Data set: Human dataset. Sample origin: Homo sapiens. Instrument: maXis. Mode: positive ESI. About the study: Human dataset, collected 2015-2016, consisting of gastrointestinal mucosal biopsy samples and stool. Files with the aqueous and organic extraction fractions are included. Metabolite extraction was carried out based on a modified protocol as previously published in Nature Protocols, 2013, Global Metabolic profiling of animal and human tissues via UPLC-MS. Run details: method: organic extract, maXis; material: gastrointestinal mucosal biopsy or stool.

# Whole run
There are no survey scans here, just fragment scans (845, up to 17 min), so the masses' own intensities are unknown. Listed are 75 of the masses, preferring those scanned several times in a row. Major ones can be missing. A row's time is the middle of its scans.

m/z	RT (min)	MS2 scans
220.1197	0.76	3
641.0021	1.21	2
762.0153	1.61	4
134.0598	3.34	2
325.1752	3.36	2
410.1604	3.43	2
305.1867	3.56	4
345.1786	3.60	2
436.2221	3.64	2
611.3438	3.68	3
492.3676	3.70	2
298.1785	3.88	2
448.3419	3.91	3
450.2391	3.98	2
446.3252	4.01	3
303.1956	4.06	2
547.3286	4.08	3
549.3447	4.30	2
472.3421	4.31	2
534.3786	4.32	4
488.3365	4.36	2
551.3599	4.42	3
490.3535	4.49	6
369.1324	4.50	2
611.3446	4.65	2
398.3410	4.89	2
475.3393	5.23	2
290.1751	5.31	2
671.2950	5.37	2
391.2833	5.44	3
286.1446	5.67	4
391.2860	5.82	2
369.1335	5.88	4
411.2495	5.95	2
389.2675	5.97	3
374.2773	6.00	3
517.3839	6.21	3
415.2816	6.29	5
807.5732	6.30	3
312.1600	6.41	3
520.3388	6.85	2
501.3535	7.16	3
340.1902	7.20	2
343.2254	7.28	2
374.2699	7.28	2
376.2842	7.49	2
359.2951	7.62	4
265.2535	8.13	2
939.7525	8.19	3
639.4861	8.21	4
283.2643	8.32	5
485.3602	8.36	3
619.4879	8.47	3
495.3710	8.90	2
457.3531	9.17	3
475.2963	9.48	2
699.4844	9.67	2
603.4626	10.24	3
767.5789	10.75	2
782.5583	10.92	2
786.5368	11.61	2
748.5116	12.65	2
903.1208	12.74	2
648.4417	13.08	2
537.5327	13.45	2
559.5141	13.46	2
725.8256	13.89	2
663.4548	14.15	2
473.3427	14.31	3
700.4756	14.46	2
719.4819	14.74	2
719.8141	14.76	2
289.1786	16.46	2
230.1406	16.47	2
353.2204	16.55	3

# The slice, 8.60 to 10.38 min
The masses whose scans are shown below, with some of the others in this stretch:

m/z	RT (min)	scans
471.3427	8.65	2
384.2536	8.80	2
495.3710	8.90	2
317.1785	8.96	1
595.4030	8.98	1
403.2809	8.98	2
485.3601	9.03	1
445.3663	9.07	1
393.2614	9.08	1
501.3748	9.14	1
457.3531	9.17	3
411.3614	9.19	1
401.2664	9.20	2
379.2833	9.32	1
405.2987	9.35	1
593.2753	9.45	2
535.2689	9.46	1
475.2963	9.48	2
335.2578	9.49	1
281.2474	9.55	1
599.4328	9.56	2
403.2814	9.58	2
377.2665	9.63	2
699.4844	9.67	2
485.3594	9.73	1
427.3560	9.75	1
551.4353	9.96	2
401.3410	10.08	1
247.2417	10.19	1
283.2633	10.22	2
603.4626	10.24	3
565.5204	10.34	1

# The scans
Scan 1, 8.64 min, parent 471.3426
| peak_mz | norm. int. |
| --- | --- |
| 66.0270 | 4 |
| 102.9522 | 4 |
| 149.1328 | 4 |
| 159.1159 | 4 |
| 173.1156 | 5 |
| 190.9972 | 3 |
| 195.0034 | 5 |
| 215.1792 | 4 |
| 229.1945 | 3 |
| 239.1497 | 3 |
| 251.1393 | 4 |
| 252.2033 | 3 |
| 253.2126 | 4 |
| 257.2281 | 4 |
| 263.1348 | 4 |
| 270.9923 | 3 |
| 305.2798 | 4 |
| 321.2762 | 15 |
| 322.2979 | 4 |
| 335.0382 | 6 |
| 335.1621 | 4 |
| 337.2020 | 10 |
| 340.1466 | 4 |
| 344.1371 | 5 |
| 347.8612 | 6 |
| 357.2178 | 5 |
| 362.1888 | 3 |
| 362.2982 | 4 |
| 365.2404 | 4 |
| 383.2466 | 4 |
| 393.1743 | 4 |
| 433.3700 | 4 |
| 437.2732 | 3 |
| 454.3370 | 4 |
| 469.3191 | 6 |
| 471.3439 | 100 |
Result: Low-mass fragments fit 149.1328 C11H17+. Formula: undetermined. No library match.

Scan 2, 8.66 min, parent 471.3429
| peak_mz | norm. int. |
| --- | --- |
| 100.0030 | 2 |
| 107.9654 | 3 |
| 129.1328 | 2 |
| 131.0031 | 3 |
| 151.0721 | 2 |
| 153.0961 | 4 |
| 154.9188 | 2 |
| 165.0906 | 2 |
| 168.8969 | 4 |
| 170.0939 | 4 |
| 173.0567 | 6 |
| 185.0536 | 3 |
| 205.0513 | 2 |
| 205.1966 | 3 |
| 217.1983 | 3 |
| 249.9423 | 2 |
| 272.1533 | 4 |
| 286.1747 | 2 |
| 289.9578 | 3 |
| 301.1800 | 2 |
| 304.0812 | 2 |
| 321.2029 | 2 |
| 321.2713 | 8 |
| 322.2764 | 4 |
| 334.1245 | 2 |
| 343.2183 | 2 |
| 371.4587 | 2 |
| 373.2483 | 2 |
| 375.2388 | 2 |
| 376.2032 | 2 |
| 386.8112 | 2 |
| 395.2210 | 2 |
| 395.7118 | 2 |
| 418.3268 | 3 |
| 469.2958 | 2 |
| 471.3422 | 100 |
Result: Best ion formula, uncertain: C30H47O4+. This scan alone may not settle the call.

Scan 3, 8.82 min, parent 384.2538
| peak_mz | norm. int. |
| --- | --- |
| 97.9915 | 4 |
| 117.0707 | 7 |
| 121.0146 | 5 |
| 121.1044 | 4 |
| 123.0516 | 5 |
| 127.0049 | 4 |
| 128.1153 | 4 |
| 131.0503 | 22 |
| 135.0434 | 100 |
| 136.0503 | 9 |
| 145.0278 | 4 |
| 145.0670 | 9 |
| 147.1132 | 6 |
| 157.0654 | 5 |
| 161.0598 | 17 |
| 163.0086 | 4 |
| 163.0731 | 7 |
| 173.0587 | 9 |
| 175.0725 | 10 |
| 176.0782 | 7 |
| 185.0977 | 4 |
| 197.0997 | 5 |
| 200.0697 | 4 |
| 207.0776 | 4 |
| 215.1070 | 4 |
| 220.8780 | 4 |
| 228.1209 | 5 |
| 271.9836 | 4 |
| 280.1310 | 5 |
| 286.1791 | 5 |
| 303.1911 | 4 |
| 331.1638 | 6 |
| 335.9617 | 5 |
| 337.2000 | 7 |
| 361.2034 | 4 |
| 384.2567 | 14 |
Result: Composition C24H34NO3+; not identified further. Confidence 0.97. Likely class: Benzodioxoles.
Assigned peaks: 384.2567 = C24H34NO3+ (precursor); 286.1791 = C18H24NO2+ loss of C6H10O; 215.1070 = C14H15O2+; 200.0697 = C12H10NO2+; 185.0977 = C13H13O+; 173.0587 = C11H9O2+; 161.0598 = C10H9O2+; 157.0654 = C11H9O+; 135.0434 = C8H7O2+; 131.0503 = C9H7O+; 117.0707 = C9H9+

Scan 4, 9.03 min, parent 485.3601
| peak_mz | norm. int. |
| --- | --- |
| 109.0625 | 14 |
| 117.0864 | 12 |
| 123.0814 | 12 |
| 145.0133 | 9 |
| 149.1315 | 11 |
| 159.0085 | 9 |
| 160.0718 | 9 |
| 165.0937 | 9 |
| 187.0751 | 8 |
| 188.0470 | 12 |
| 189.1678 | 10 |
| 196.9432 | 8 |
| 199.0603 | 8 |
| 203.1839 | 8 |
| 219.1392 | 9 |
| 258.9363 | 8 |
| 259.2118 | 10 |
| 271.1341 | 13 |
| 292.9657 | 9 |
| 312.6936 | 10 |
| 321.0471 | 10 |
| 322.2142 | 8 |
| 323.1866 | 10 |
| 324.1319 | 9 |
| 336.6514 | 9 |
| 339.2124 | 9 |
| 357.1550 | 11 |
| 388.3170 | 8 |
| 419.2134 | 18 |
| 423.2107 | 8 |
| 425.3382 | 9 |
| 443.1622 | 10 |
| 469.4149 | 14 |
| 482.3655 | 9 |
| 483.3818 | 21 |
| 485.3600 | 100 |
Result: Best ion formula, uncertain: C31H49O4+.

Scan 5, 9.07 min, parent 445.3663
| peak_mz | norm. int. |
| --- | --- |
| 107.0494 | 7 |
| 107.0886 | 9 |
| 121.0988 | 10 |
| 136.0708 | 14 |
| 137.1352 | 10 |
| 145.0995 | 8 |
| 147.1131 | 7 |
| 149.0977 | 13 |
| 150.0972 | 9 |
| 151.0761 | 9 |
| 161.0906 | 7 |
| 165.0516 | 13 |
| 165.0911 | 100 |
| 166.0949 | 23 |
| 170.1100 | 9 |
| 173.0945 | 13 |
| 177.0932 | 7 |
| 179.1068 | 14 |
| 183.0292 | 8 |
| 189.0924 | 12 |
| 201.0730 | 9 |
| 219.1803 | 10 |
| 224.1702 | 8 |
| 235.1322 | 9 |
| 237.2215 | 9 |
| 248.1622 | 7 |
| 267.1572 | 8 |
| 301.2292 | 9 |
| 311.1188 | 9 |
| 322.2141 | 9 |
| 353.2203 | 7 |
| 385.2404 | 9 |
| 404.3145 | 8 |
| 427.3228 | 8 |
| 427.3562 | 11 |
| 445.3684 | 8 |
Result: Best ion formula, uncertain: C29H49O3+. Confidence 0.80.
Assigned peaks: 445.3684 = C29H49O3+ (precursor); 427.3562 = C29H47O2+ loss of H2O; 237.2215 = C16H29O+; 235.1322 = C14H19O3+; 189.0924 = C12H13O2+; 179.1068 = C11H15O2+; 173.0945 = C12H13O+; 165.0911 = C10H13O2+; 151.0761 = C9H11O2+; 145.0995 = C11H13+; 107.0494 = C7H7O+

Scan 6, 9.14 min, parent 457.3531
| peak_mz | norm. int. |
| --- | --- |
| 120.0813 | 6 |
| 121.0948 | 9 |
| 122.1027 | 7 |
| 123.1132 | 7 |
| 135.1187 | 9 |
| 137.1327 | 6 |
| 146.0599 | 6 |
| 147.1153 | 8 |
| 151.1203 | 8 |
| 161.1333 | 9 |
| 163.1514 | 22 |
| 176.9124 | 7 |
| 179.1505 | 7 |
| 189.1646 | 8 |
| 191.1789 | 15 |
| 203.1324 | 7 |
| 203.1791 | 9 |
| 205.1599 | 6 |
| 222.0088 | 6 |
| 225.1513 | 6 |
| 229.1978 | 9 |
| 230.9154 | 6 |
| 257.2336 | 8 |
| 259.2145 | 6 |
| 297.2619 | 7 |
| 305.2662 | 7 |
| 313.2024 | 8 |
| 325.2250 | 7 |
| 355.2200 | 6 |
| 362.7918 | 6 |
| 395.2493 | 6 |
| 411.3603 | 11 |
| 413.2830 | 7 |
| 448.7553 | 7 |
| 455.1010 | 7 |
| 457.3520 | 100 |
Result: Low-mass fragments fit 137.1327 C10H17+, 120.0813 C8H10N+. Possible markers: 120.0813 (phenylalanine immonium). Formula: undetermined. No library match.

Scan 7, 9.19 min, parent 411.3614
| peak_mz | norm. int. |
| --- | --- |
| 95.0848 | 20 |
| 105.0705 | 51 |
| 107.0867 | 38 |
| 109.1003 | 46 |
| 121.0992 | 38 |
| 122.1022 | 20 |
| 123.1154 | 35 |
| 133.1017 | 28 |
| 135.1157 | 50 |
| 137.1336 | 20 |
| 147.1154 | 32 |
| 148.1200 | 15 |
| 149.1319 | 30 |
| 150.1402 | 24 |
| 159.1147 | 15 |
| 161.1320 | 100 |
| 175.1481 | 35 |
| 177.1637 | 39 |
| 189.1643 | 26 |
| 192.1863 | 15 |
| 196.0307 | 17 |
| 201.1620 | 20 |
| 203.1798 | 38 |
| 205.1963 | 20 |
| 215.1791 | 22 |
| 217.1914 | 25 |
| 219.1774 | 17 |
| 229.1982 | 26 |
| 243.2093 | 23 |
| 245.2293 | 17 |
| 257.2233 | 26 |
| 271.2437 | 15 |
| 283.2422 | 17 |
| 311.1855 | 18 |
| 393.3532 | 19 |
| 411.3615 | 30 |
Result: Composition C29H47O+; not identified further. Confidence 0.92.
Assigned peaks: 411.3615 = C29H47O+ (precursor); 393.3532 = C29H45+ loss of H2O; 283.2422 = C21H31+; 271.2437 = C20H31+; 243.2093 = C18H27+; 215.1791 = C16H23+; 205.1963 = C15H25+; 203.1798 = C15H23+; 201.1620 = C15H21+; 189.1643 = C14H21+; 177.1637 = C13H21+; 175.1481 = C13H19+; 161.1320 = C12H17+; 149.1319 = C11H17+; 147.1154 = C11H15+; 137.1336 = C10H17+; 135.1157 = C10H15+; 133.1017 = C10H13+; 123.1154 = C9H15+; 109.1003 = C8H13+; 107.0867 = C8H11+; 105.0705 = C8H9+; 95.0848 = C7H11+

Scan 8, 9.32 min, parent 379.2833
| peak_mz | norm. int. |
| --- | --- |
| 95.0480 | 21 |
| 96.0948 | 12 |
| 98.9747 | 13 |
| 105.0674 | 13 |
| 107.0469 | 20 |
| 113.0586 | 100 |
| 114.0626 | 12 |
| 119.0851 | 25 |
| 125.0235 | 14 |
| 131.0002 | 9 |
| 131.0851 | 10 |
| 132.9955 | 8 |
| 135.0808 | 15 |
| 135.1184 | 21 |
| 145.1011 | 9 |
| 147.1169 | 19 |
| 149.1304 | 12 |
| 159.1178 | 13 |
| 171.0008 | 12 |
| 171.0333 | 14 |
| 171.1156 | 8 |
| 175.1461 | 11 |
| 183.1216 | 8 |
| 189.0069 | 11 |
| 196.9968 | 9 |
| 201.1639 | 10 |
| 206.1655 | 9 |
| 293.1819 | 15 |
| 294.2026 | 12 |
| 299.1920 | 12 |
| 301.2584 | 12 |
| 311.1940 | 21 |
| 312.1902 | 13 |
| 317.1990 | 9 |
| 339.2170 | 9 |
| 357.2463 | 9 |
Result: Best ion formula, uncertain: C23H39O4+. Confidence 0.84.
Assigned peaks: 201.1639 = C15H21+; 175.1461 = C13H19+; 171.1156 = C13H15+; 159.1178 = C12H15+; 147.1169 = C11H15+; 145.1011 = C11H13+; 135.0808 = C9H11O+; 131.0851 = C10H11+; 125.0235 = C6H5O3+; 119.0851 = C9H11+; 113.0586 = C6H9O2+; 95.0480 = C6H7O+

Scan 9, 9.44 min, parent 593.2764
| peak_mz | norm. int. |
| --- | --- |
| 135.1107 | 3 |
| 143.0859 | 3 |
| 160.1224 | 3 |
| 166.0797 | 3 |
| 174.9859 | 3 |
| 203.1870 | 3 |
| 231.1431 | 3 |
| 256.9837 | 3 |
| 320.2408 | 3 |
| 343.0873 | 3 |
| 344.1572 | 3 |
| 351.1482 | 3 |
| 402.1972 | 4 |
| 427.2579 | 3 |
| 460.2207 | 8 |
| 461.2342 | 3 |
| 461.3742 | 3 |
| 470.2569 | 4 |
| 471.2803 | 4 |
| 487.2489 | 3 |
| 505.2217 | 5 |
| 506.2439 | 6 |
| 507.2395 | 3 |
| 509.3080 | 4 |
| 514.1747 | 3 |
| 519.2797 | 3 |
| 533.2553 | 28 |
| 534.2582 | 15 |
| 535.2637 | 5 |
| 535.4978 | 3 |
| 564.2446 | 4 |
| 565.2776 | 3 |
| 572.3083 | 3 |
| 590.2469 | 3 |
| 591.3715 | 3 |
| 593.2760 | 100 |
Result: Mass differences fit C2H4O2 to 533.2553, C5H8O4 to 461.2342. Low-mass fragments fit 143.0859 C11H11+. Formula: undetermined. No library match.

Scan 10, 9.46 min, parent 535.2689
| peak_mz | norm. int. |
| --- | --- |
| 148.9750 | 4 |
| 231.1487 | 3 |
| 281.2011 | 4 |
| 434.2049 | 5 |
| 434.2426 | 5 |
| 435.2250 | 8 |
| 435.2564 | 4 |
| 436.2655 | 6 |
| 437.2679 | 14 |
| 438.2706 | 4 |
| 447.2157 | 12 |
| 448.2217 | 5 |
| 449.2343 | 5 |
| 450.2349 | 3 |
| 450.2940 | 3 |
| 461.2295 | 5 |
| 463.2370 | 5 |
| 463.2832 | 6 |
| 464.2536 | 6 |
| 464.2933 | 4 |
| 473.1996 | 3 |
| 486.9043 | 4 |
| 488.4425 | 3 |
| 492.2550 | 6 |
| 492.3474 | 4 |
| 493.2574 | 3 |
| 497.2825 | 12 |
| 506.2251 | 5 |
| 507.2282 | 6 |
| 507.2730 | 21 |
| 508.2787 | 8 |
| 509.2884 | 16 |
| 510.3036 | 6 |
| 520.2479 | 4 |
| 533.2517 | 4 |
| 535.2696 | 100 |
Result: Mass differences fit CO to 507.2730, C2H2O to 493.2574. Formula: undetermined. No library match.

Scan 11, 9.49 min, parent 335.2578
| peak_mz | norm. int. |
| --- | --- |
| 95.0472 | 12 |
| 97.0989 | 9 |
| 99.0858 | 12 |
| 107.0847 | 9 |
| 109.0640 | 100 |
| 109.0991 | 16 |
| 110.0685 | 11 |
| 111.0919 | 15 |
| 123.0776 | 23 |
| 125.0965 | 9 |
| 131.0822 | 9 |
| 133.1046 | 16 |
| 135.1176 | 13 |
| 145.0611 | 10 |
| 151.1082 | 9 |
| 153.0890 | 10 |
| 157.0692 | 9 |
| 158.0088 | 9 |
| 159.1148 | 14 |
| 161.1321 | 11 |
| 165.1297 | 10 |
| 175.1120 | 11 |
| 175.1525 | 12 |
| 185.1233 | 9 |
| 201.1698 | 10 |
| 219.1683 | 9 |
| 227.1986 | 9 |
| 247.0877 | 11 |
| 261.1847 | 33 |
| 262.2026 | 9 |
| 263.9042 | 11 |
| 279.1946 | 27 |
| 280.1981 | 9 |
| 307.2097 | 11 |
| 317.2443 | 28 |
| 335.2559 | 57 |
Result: Composition C21H35O3+; not identified further. Confidence 0.95.
Assigned peaks: 335.2559 = C21H35O3+ (precursor); 317.2443 = C21H33O2+ loss of H2O; 279.1946 = C17H27O3+ loss of C4H8; 261.1847 = C17H25O2+ loss of C4H10O; 227.1986 = C14H27O2+; 175.1120 = C12H15O+; 161.1321 = C12H17+; 135.1176 = C10H15+; 125.0965 = C8H13O+; 109.0640 = C7H9O+; 107.0847 = C8H11+

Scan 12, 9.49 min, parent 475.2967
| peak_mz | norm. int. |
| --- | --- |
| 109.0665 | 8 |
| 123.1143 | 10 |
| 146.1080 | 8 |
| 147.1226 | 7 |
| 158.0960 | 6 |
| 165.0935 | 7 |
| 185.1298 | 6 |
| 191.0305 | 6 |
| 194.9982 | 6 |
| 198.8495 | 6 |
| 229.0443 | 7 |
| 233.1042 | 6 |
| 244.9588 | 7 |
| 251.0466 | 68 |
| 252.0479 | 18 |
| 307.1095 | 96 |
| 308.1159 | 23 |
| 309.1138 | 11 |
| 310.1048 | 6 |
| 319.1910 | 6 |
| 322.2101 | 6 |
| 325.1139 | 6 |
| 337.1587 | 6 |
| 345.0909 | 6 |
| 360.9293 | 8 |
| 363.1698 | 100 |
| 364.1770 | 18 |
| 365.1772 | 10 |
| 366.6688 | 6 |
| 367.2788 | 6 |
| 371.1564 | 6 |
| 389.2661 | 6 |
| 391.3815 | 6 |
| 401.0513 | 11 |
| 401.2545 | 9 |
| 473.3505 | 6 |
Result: Likely formula C28H43O4P ([M+H]+, ion C28H44O4P+). This scan alone may not settle the call. Confidence 0.79.
Assigned peaks: 363.1698 = C20H28O4P+; 337.1587 = C18H26O4P+; 307.1095 = C16H20O4P+

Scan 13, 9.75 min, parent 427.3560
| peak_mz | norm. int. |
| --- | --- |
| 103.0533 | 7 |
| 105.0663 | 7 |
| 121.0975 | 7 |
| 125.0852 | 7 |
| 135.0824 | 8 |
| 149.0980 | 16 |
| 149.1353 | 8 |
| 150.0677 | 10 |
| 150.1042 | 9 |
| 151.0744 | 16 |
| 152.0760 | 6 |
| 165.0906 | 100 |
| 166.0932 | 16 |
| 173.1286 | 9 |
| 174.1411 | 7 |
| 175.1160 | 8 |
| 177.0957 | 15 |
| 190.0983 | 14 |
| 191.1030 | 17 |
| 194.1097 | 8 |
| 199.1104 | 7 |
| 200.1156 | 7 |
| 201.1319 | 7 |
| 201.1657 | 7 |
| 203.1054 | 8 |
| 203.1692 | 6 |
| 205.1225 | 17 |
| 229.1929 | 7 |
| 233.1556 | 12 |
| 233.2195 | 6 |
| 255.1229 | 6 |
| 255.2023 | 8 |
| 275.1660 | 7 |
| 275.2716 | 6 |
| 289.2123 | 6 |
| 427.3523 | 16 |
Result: Composition C29H47O2+; not identified further. Confidence 0.92.
Assigned peaks: 427.3523 = C29H47O2+ (precursor); 275.2716 = C20H35+; 233.1556 = C15H21O2+; 229.1929 = C17H25+; 205.1225 = C13H17O2+; 203.1054 = C13H15O2+; 199.1104 = C14H15O+; 165.0906 = C10H13O2+; 151.0744 = C9H11O2+; 103.0533 = C8H7+

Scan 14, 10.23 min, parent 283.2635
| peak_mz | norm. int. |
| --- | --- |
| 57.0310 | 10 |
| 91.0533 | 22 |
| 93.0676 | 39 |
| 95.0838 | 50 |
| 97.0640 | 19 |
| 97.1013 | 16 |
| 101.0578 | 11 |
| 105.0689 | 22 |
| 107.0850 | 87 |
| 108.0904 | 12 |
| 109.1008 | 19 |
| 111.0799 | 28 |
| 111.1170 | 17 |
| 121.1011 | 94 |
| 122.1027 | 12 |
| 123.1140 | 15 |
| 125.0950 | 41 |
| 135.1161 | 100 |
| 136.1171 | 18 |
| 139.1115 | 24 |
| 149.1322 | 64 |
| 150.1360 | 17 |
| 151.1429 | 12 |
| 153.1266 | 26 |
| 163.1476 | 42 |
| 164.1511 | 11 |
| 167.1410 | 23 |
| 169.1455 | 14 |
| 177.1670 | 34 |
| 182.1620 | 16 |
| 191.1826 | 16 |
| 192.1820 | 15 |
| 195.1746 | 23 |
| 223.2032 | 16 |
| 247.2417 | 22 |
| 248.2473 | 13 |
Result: Mass differences fit 2 H2O to 247.2417. Tentative formulas, best first: C18H35O2+ 0.86. The first would be C18H34O2 as [M+H]+. Assuming C18H35O2+: peaks explained: 247.2417 C18H31+, 223.2032 C15H27O+, 195.1746 C13H23O+, 153.1266 C10H17O+, 149.1322 C11H17+, 139.1115 C9H15O+, 135.1161 C10H15+, 125.0950 C8H13O+, 121.1011 C9H13+, 111.1170 C8H15+, 111.0799 C7H11O+, 109.1008 C8H13+, 107.0850 C8H11+, 105.0689 C8H9+, 97.1013 C7H13+, 97.0640 C6H9O+, 95.0838 C7H11+, 91.0533 C7H7+. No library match.

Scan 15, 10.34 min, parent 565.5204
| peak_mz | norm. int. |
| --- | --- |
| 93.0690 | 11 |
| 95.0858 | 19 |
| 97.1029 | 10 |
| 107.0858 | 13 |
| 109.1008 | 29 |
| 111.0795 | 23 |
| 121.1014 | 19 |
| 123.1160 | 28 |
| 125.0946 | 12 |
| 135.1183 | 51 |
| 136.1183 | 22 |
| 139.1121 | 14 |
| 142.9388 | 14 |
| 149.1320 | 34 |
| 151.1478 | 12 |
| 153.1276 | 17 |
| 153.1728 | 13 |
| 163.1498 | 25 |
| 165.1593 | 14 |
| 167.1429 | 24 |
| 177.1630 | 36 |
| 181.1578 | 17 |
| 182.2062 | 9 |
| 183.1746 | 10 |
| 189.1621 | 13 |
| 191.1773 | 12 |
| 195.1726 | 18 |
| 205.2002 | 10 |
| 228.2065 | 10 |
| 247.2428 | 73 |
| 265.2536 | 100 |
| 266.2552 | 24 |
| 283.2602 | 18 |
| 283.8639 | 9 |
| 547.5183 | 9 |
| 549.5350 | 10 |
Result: Composition C36H69O4+; not identified further. Confidence 1.00. Likely class: Fatty Acyls.
Assigned peaks: 283.2602 = C18H35O2+; 265.2536 = C18H33O+; 247.2428 = C18H31+; 195.1726 = C13H23O+; 191.1773 = C14H23+; 189.1621 = C14H21+; 183.1746 = C12H23O+; 181.1578 = C12H21O+; 177.1630 = C13H21+; 167.1429 = C11H19O+; 153.1276 = C10H17O+; 151.1478 = C11H19+; 149.1320 = C11H17+; 139.1121 = C9H15O+; 135.1183 = C10H15+; 125.0946 = C8H13O+; 123.1160 = C9H15+; 121.1014 = C9H13+; 111.0795 = C7H11O+; 109.1008 = C8H13+; 107.0858 = C8H11+; 95.0858 = C7H11+; 93.0690 = C7H9+

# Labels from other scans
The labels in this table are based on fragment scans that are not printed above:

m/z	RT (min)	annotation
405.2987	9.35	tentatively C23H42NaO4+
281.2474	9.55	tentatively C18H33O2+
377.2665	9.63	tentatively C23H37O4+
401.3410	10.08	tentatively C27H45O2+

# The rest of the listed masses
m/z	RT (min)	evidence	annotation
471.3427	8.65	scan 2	tentatively C30H47O4+
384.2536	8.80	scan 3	C24H34NO3+
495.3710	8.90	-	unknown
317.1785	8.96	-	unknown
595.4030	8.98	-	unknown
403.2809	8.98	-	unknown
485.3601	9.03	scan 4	tentatively C31H49O4+
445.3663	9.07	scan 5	tentatively C29H49O3+
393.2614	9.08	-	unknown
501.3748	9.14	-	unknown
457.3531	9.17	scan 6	unknown
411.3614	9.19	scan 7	C29H47O+
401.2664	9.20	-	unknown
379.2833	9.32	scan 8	tentatively C23H39O4+
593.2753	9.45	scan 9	unknown
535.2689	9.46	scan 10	unknown
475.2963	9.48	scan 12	probably C28H43O4P [M+H]+
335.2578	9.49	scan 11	C21H35O3+
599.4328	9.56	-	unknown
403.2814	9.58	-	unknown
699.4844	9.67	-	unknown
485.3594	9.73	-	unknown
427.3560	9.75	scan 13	C29H47O2+
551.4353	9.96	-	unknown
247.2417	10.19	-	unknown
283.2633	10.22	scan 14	unknown
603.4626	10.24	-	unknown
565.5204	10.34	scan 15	C36H69O4+